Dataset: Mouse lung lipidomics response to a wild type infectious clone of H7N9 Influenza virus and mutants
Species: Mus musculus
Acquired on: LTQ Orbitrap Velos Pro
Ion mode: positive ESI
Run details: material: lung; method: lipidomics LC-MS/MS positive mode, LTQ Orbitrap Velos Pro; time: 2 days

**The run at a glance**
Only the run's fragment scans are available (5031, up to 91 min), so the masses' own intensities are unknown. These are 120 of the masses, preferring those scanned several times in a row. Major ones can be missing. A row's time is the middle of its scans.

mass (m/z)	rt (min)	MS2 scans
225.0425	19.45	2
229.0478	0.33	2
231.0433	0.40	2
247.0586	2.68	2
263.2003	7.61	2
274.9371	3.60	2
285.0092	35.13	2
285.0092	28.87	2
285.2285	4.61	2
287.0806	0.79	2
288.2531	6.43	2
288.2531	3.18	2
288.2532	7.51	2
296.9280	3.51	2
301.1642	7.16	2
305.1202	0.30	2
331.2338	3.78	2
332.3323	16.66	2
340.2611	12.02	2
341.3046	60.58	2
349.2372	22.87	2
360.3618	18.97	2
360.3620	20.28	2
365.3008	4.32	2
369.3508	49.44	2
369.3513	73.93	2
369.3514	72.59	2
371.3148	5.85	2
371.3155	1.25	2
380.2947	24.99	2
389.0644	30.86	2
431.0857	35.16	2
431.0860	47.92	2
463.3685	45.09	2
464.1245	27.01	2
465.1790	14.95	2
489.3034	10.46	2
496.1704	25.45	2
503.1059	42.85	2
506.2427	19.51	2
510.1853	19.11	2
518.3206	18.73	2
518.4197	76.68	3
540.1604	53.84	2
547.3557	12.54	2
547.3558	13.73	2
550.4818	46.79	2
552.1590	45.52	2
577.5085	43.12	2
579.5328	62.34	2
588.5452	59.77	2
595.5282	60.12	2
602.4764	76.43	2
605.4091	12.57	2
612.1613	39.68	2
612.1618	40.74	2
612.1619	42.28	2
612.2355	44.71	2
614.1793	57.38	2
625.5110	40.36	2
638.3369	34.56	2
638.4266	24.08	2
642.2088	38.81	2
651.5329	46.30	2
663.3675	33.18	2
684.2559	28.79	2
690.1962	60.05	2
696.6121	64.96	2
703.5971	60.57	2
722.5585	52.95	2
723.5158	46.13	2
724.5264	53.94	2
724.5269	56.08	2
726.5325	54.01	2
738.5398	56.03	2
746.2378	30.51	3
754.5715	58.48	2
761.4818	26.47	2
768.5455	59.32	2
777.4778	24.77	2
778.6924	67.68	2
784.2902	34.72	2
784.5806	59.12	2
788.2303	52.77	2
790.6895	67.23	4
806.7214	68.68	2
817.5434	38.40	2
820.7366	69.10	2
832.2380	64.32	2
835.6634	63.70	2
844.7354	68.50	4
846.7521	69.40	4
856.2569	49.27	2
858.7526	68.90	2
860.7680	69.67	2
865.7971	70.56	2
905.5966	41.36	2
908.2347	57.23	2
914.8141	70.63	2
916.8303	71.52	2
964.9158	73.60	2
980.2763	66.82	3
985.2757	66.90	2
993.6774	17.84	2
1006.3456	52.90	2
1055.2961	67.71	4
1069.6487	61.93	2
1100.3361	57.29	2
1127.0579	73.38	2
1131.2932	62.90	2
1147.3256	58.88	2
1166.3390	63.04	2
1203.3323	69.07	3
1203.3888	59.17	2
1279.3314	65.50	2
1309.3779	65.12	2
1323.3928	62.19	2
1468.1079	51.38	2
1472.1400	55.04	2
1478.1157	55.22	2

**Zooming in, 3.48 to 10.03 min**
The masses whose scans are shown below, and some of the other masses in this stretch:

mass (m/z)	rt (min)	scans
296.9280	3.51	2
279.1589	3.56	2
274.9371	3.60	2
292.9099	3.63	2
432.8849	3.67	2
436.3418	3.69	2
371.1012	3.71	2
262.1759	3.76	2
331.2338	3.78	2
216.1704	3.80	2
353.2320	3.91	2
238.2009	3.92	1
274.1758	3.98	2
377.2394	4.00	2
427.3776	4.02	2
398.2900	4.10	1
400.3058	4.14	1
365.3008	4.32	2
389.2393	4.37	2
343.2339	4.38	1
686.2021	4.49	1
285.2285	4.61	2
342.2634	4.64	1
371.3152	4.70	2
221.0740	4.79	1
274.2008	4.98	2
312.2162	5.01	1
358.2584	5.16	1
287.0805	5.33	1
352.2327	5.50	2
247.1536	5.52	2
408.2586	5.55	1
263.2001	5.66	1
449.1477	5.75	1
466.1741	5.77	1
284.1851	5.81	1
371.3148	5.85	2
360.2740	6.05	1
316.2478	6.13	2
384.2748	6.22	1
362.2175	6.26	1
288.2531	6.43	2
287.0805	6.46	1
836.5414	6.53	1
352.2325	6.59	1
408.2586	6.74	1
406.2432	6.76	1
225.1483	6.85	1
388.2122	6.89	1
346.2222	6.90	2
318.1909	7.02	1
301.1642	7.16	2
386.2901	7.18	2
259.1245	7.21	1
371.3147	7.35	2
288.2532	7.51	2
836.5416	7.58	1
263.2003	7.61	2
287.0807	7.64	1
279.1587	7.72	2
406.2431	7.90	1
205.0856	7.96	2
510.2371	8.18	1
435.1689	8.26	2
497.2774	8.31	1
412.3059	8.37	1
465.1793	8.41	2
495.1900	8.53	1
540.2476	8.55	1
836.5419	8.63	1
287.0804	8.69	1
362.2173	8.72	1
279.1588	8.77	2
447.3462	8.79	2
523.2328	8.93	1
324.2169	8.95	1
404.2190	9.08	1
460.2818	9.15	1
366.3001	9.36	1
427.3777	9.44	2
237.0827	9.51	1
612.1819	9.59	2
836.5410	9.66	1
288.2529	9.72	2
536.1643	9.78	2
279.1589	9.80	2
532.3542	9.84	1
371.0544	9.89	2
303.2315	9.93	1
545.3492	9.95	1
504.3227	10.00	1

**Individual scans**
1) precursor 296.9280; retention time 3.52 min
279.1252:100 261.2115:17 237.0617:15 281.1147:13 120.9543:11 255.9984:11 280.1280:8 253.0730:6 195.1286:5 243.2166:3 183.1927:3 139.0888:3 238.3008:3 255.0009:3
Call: Reads as inorganic or metal-containing ion. A better scan would help confirm this.

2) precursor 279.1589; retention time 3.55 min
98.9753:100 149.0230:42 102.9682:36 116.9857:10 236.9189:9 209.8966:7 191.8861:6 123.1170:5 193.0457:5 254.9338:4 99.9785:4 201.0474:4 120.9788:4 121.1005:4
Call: Ion formula probably C16H23O4+. A better scan would help confirm this.

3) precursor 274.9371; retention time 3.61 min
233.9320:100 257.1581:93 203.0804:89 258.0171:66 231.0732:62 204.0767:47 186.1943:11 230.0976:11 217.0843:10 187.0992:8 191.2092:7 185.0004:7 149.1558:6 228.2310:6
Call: Reads as inorganic or metal-containing ion. A better scan would help confirm this.

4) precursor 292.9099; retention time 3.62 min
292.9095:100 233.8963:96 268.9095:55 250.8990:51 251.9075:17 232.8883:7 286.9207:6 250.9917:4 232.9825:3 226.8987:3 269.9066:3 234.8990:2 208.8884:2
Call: Reads as inorganic or metal-containing ion.

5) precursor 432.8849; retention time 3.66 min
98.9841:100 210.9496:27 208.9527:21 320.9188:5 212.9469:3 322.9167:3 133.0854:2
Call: Reads as inorganic or metal-containing ion.

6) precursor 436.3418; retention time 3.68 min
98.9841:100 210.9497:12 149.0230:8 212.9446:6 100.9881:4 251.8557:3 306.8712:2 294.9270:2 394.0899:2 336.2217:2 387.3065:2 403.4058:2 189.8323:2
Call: Ion formula probably C26H46NO4+. Some main peaks are unassigned, so the spectrum may be mixed.

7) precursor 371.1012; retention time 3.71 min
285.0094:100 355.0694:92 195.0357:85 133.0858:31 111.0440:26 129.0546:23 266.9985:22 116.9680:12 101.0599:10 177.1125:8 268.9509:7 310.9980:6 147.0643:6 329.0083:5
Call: Reads as siloxane background ion.

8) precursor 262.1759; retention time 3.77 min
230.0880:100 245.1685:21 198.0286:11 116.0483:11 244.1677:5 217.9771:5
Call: Ion formula probably C11H24N3O4+. A better scan would help confirm this. Some main peaks are unassigned, so the spectrum may be mixed.

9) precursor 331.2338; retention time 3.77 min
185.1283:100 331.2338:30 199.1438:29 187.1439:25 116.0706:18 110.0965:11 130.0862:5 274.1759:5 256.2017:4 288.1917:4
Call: Fragments with one fitting formula: 116.0706 C5H10NO2+, 110.0965 C7H12N+. Ranked ion formulas (unconfirmed): C15H31N4O4+ 0.47. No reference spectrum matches.

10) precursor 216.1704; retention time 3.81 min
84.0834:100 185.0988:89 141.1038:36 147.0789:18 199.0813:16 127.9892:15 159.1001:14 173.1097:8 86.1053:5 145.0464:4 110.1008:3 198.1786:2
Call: Ion formula C10H22N3O2+; adduct and structure open. A better scan would help confirm this. Some main peaks are unassigned, so the spectrum may be mixed.

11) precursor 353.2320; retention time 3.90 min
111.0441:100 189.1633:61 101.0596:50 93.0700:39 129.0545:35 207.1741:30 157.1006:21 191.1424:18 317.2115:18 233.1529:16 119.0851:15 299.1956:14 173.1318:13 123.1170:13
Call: Ion formula probably C20H33O5+.
Fragment ions: 93.0700 = C7H9+; 101.0596 = C5H9O2+; 111.0441 = C6H7O2+; 119.0851 = C9H11+; 123.1170 = C9H15+; 129.0545 = C6H9O3+; 157.1006 = C12H13+; 173.1318 = C13H17+ loss of C7H16O5; 189.1633 = C14H21+ loss of C6H12O5; 191.1424 = C13H19O+ loss of C7H14O4; 207.1741 = C14H23O+ loss of C6H10O4; 233.1529 = C15H21O2+ loss of C5H12O3; 317.2115 = C20H29O3+ loss of 2 H2O

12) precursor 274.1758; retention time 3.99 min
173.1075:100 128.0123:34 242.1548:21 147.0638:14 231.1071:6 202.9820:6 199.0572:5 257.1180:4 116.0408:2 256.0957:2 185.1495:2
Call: Ion formula probably C12H24N3O4+. A better scan would help confirm this.
Fragment ions: 173.1075 = C11H13N2+

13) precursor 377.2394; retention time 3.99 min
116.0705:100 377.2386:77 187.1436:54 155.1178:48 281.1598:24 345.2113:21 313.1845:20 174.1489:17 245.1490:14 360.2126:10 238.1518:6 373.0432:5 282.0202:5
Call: [M+H]+ of C16H32N4O6; best candidate, uncertain: COC(=O)NCCCNCCCCN(CCCNC(=O)OC)C(=O)OC.
Structure candidates for C16H32N4O6 [M+H]+, most likely first: COC(=O)NCCCNCCCCN(CCCNC(=O)OC)C(=O)OC: 0.69; not listed: 0.31
Fragment ions: 116.0705 = C5H10NO2+; 155.1178 = C8H15N2O+; 174.1489 = C9H20NO2+; 187.1436 = C9H19N2O2+ loss of C7H14N2O4; 245.1490 = C11H21N2O4+ loss of C5H12N2O2; 281.1598 = C13H21N4O3+; 360.2126 = C16H30N3O6+ loss of NH3; 377.2386 = C16H33N4O6+ precursor

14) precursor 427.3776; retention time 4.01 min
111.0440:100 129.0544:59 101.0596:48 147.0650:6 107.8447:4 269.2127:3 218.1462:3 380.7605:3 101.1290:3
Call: Ion C26H51O4+, likely [M+H]+ of C26H50O4; structure open. Class: Fatty Acyls.
Structure candidates for C26H50O4 [M+H]+, most likely first: bis(8-methylnonyl) hexanedioate, CC(C)CCCCCCCOC(=O)CCCCC(=O)OCCCCCCCC(C)C: 0.21; didecyl hexanedioate, CCCCCCCCCCOC(=O)CCCCC(=O)OCCCCCCCCCC: 0.08; bis(5-methyl-2-propan-2-ylhexyl) hexanedioate, CC(C)CCC(COC(=O)CCCCC(=O)OCC(CCC(C)C)C(C)C)C(C)C: 0.03; not listed: 0.68
Fragment ions: 101.0596 = C5H9O2+; 111.0440 = C6H7O2+; 129.0544 = C6H9O3+; 147.0650 = C6H11O4+

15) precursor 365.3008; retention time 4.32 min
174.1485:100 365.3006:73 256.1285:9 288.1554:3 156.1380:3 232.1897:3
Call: Ranked ion formulas (unconfirmed): C18H41N2O5+ 0.24. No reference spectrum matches.

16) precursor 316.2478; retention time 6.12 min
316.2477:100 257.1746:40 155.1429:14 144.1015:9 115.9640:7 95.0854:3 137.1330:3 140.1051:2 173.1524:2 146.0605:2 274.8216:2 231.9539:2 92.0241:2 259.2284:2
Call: Ion formula C17H34NO4+; adduct and structure open. Class: Fatty Acyls.
Fragment ions: 95.0854 = C7H11+; 137.1330 = C10H17+ loss of C7H17NO4; 144.1015 = C7H14NO2+ loss of C10H20O2; 155.1429 = C10H19O+ loss of C7H15NO3; 257.1746 = C14H25O4+ loss of C3H9N; 316.2477 = C17H34NO4+ precursor

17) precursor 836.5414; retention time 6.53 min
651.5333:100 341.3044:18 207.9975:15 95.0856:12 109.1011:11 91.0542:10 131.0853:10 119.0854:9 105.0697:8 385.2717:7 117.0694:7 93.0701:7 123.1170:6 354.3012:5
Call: Level 3: PS 40:6 | C46H78NO10P | [M+H]+.
Fragment ions: 91.0542 = C7H7+; 93.0701 = C7H9+; 95.0856 = C7H11+; 105.0697 = C8H9+; 109.1011 = C8H13+; 117.0694 = C9H9+; 119.0854 = C9H11+; 123.1170 = C9H15+; 131.0853 = C10H11+; 341.3044 = C21H41O3+; 354.3012 = C21H40NO3+

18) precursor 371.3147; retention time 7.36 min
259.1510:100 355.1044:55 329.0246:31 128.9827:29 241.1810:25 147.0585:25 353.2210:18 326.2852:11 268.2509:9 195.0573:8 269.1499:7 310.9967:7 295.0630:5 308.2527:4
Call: Ion formula probably C22H43O4+. Some main peaks are unassigned, so the spectrum may be mixed.

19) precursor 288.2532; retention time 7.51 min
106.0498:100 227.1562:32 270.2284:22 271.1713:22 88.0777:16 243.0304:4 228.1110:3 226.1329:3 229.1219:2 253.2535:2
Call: Ion C16H34NO3+, likely [M+H]+ of C16H33NO3; structure open. Class: Fatty Acyls.
Fragment ions: 106.0498 = C3H8NO3+ loss of C13H26

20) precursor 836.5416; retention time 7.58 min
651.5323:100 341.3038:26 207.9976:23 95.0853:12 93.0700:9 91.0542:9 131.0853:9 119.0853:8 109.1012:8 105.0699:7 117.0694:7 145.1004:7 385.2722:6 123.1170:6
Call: [M+H]+ of PS 40:6, C46H78NO10P (rule-based lipid annotation).
Fragment ions: 91.0542 = C7H7+; 93.0700 = C7H9+; 95.0853 = C7H11+; 105.0699 = C8H9+; 109.1012 = C8H13+; 117.0694 = C9H9+; 119.0853 = C9H11+; 123.1170 = C9H15+; 131.0853 = C10H11+; 145.1004 = C11H13+; 341.3038 = C21H41O3+

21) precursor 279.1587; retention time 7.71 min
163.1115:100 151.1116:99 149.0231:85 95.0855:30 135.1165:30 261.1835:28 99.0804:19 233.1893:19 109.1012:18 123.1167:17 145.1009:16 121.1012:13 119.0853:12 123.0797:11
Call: Ion C16H23O4+, likely [M+H]+ of C16H22O4; structure open.
Fragment ions: 95.0855 = C7H11+ loss of C9H12O4; 99.0804 = C6H11O+ loss of C10H12O3; 109.1012 = C8H13+ loss of C8H10O4; 119.0853 = C9H11+ loss of C7H12O4; 121.1012 = C9H13+ loss of C7H10O4; 123.0797 = C8H11O+ loss of C8H12O3; 123.1167 = C9H15+ loss of C7H8O4; 135.1165 = C10H15+ loss of C6H8O4; 145.1009 = C11H13+ loss of C5H10O4; 149.0231 = C8H5O3+ loss of C8H18O; 151.1116 = C10H15O+ loss of C6H8O3; 163.1115 = C11H15O+ loss of C5H8O3

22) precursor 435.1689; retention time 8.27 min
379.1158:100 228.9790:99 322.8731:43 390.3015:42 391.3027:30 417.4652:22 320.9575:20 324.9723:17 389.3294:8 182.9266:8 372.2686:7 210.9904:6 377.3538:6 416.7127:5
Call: Ion formula probably C19H33O7P2+. A better scan would help confirm this. Some main peaks are unassigned, so the spectrum may be mixed.

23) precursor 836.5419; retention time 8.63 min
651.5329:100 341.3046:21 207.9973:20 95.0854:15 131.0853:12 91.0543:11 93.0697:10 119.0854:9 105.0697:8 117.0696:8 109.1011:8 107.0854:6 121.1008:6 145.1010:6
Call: Fragments are those of a phosphatidylserine. Mass fits PS 40:6, C46H78NO10P, as [M+H]+.
Fragment ions: 91.0543 = C7H7+; 93.0697 = C7H9+; 95.0854 = C7H11+; 105.0697 = C8H9+; 107.0854 = C8H11+; 109.1011 = C8H13+; 117.0696 = C9H9+; 119.0854 = C9H11+; 121.1008 = C9H13+; 131.0853 = C10H11+; 145.1010 = C11H13+; 341.3046 = C21H41O3+

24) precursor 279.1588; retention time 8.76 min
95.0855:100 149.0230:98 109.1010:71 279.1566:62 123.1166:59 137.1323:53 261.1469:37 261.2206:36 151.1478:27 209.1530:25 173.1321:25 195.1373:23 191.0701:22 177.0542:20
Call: Ion formula C16H23O4+; adduct and structure open. Class: Benzene and substituted derivatives.
Fragment ions: 95.0855 = C7H11+ loss of C9H12O4; 109.1010 = C8H13+ loss of C8H10O4; 123.1166 = C9H15+ loss of C7H8O4; 137.1323 = C10H17+ loss of C6H6O4; 149.0230 = C8H5O3+ loss of C8H18O; 151.1478 = C11H19+ loss of C5H4O4; 173.1321 = C13H17+ loss of C3H6O4; 177.0542 = C10H9O3+ loss of C6H14O; 191.0701 = C11H11O3+ loss of C5H12O; 195.1373 = C12H19O2+ loss of C4H4O2; 209.1530 = C13H21O2+ loss of C3H2O2; 279.1566 = C16H23O4+ precursor

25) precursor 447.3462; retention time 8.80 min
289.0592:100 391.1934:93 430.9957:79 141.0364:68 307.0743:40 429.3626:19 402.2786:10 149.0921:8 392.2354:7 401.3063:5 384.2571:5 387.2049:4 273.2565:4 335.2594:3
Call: Ion formula probably C28H47O4+. Some main peaks are unassigned, so the spectrum may be mixed.

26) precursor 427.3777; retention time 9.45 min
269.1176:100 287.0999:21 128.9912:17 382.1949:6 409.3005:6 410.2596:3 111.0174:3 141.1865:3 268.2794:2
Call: Ion formula C26H51O4+; adduct and structure open. A better scan would help confirm this. Some main peaks are unassigned, so the spectrum may be mixed.

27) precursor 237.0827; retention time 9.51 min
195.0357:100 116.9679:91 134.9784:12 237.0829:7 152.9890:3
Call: Reads as inorganic or metal-containing ion.

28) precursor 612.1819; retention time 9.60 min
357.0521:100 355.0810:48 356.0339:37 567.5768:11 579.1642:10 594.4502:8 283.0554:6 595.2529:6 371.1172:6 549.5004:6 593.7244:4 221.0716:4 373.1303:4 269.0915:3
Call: Reads as siloxane background ion. A better scan would help confirm this.

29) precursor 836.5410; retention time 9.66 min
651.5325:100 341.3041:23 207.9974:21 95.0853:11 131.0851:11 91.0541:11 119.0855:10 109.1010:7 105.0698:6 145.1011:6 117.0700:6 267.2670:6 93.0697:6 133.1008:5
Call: phosphatidylserine; PS 40:6; C46H78NO10P; [M+H]+.
Fragment ions: 91.0541 = C7H7+; 93.0697 = C7H9+; 95.0853 = C7H11+; 105.0698 = C8H9+; 109.1010 = C8H13+; 117.0700 = C9H9+; 119.0855 = C9H11+; 131.0851 = C10H11+; 133.1008 = C10H13+; 145.1011 = C11H13+; 267.2670 = C18H35O+; 341.3041 = C21H41O3+

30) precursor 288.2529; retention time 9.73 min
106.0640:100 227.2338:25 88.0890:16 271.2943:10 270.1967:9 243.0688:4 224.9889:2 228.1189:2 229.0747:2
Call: Ion formula probably C16H34NO3+. A better scan would help confirm this.

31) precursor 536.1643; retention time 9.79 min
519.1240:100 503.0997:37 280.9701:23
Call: Reads as siloxane background ion. A better scan would help confirm this.

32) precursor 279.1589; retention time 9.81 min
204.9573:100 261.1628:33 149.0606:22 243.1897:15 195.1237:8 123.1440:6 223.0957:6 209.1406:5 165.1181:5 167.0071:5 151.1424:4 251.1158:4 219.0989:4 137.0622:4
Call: Ion formula C16H23O4+; adduct and structure open. A better scan would help confirm this. Some main peaks are unassigned, so the spectrum may be mixed.

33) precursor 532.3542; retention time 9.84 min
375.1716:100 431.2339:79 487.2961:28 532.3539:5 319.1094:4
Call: Precursor loses C2H7N to 487.2961. Ranked ion formulas (unconfirmed): C31H51NO4P+ 0.30. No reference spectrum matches.

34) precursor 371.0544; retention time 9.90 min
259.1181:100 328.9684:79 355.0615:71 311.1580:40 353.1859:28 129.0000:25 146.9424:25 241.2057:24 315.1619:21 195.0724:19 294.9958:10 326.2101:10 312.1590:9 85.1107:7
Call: Reads as metal adduct ion. A better scan would help confirm this.

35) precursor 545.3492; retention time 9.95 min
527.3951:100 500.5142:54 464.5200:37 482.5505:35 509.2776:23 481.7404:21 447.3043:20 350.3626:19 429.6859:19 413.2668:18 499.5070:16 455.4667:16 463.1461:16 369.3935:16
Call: Ion formula probably C31H50N2O4P+. Another ion of the same compound would help confirm this. Some main peaks are unassigned, so the spectrum may be mixed.

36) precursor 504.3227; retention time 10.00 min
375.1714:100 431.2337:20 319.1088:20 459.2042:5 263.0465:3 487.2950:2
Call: Ion C29H47NO4P+, likely [M+NH4]+ of C29H43O4P; structure open.
Structure candidates for C29H43O4P [M+NH4]+, most likely first: CC(C)(C)c1cc2c(c(C(C)(C)C)c1)OP(=O)(O)Oc1c(cc(C(C)(C)C)cc1C(C)(C)C)C2: 0.49; not listed: 0.51
Fragment ions: 319.1088 = C17H20O4P+ loss of C12H27N; 375.1714 = C21H28O4P+ loss of C8H19N; 431.2337 = C25H36O4P+ loss of C4H11N

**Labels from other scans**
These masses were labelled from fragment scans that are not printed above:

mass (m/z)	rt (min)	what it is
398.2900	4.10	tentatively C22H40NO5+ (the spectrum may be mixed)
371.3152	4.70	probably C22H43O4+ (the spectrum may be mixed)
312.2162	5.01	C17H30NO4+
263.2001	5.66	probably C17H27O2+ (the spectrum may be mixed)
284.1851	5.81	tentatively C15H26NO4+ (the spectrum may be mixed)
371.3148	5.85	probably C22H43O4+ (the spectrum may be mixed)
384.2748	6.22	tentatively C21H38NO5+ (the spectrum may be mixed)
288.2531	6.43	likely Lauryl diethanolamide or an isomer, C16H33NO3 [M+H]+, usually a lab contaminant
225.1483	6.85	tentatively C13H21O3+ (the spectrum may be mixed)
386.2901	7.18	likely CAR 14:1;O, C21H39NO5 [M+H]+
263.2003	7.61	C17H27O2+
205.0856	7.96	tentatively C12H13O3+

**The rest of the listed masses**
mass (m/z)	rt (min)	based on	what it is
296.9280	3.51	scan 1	probably an inorganic or metal-containing ion
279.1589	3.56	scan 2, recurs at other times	tentatively C16H23O4+ (perhaps background, or a peak's tail)
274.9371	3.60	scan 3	probably an inorganic or metal-containing ion
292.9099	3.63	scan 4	probably an inorganic or metal-containing ion
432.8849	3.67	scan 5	probably an inorganic or metal-containing ion
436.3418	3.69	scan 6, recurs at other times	tentatively C26H46NO4+ (the spectrum may be mixed) (perhaps background, or a peak's tail)
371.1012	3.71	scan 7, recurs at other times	probably a siloxane background ion (perhaps background, or a peak's tail)
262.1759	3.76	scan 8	tentatively C11H24N3O4+ (the spectrum may be mixed)
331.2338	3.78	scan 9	unknown
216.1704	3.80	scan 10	probably C10H22N3O2+ (the spectrum may be mixed)
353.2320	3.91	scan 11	tentatively C20H33O5+
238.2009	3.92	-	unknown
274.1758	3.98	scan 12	tentatively C12H24N3O4+
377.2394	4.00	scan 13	tentatively COC(=O)NCCCNCCCCN(CCCNC(=O)OC)C(=O)OC, C16H32N4O6 [M+H]+
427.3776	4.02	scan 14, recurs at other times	probably C26H50O4 [M+H]+ (perhaps background, or a peak's tail)
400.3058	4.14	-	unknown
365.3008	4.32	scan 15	unknown
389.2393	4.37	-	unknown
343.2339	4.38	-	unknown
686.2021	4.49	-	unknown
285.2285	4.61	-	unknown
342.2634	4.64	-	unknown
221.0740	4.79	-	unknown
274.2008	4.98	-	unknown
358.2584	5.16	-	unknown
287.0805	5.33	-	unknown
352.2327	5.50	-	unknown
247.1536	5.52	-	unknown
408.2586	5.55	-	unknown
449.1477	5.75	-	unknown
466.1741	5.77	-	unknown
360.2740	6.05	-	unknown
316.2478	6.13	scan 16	C17H34NO4+
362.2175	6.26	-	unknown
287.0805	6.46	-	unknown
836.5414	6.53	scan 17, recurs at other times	PS 40:6, C46H78NO10P [M+H]+ (perhaps background, or a peak's tail)
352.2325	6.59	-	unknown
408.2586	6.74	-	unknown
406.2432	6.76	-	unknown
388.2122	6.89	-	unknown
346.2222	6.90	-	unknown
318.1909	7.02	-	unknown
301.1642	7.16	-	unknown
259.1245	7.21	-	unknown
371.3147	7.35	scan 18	tentatively C22H43O4+ (the spectrum may be mixed)
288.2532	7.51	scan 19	probably C16H33NO3 [M+H]+
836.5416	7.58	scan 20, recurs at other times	PS 40:6, C46H78NO10P [M+H]+ (perhaps background, or a peak's tail)
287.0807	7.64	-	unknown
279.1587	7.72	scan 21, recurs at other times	probably C16H22O4 [M+H]+ (perhaps background, or a peak's tail)
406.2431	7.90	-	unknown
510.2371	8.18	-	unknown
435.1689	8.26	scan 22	tentatively C19H33O7P2+ (the spectrum may be mixed)
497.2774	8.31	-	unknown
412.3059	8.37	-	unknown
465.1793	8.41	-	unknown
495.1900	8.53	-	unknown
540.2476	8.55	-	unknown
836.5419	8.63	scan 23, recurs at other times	PS 40:6, C46H78NO10P [M+H]+ (perhaps background, or a peak's tail)
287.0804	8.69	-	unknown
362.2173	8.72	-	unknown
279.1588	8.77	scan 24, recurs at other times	C16H23O4+ (perhaps background, or a peak's tail)
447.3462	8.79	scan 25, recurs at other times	tentatively C28H47O4+ (the spectrum may be mixed) (perhaps background, or a peak's tail)
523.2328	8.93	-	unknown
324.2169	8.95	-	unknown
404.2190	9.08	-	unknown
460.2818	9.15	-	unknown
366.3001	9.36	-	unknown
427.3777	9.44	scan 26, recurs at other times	probably C26H51O4+ (the spectrum may be mixed) (perhaps background, or a peak's tail)
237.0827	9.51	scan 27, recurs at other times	probably an inorganic or metal-containing ion (perhaps background, or a peak's tail)
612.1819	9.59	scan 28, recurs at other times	probably a siloxane background ion (perhaps background, or a peak's tail)
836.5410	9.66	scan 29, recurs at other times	PS 40:6, C46H78NO10P [M+H]+ (perhaps background, or a peak's tail)
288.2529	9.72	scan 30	tentatively C16H34NO3+
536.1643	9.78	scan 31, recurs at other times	probably a siloxane background ion (perhaps background, or a peak's tail)
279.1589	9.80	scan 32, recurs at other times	probably C16H23O4+ (the spectrum may be mixed) (perhaps background, or a peak's tail)
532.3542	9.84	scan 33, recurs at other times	unknown (perhaps background, or a peak's tail)
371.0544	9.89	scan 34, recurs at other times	probably a metal adduct ion (perhaps background, or a peak's tail)
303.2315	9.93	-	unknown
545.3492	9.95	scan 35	tentatively C31H50N2O4P+ (the spectrum may be mixed)
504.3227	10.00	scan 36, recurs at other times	probably C29H43O4P [M+NH4]+ (perhaps background, or a peak's tail)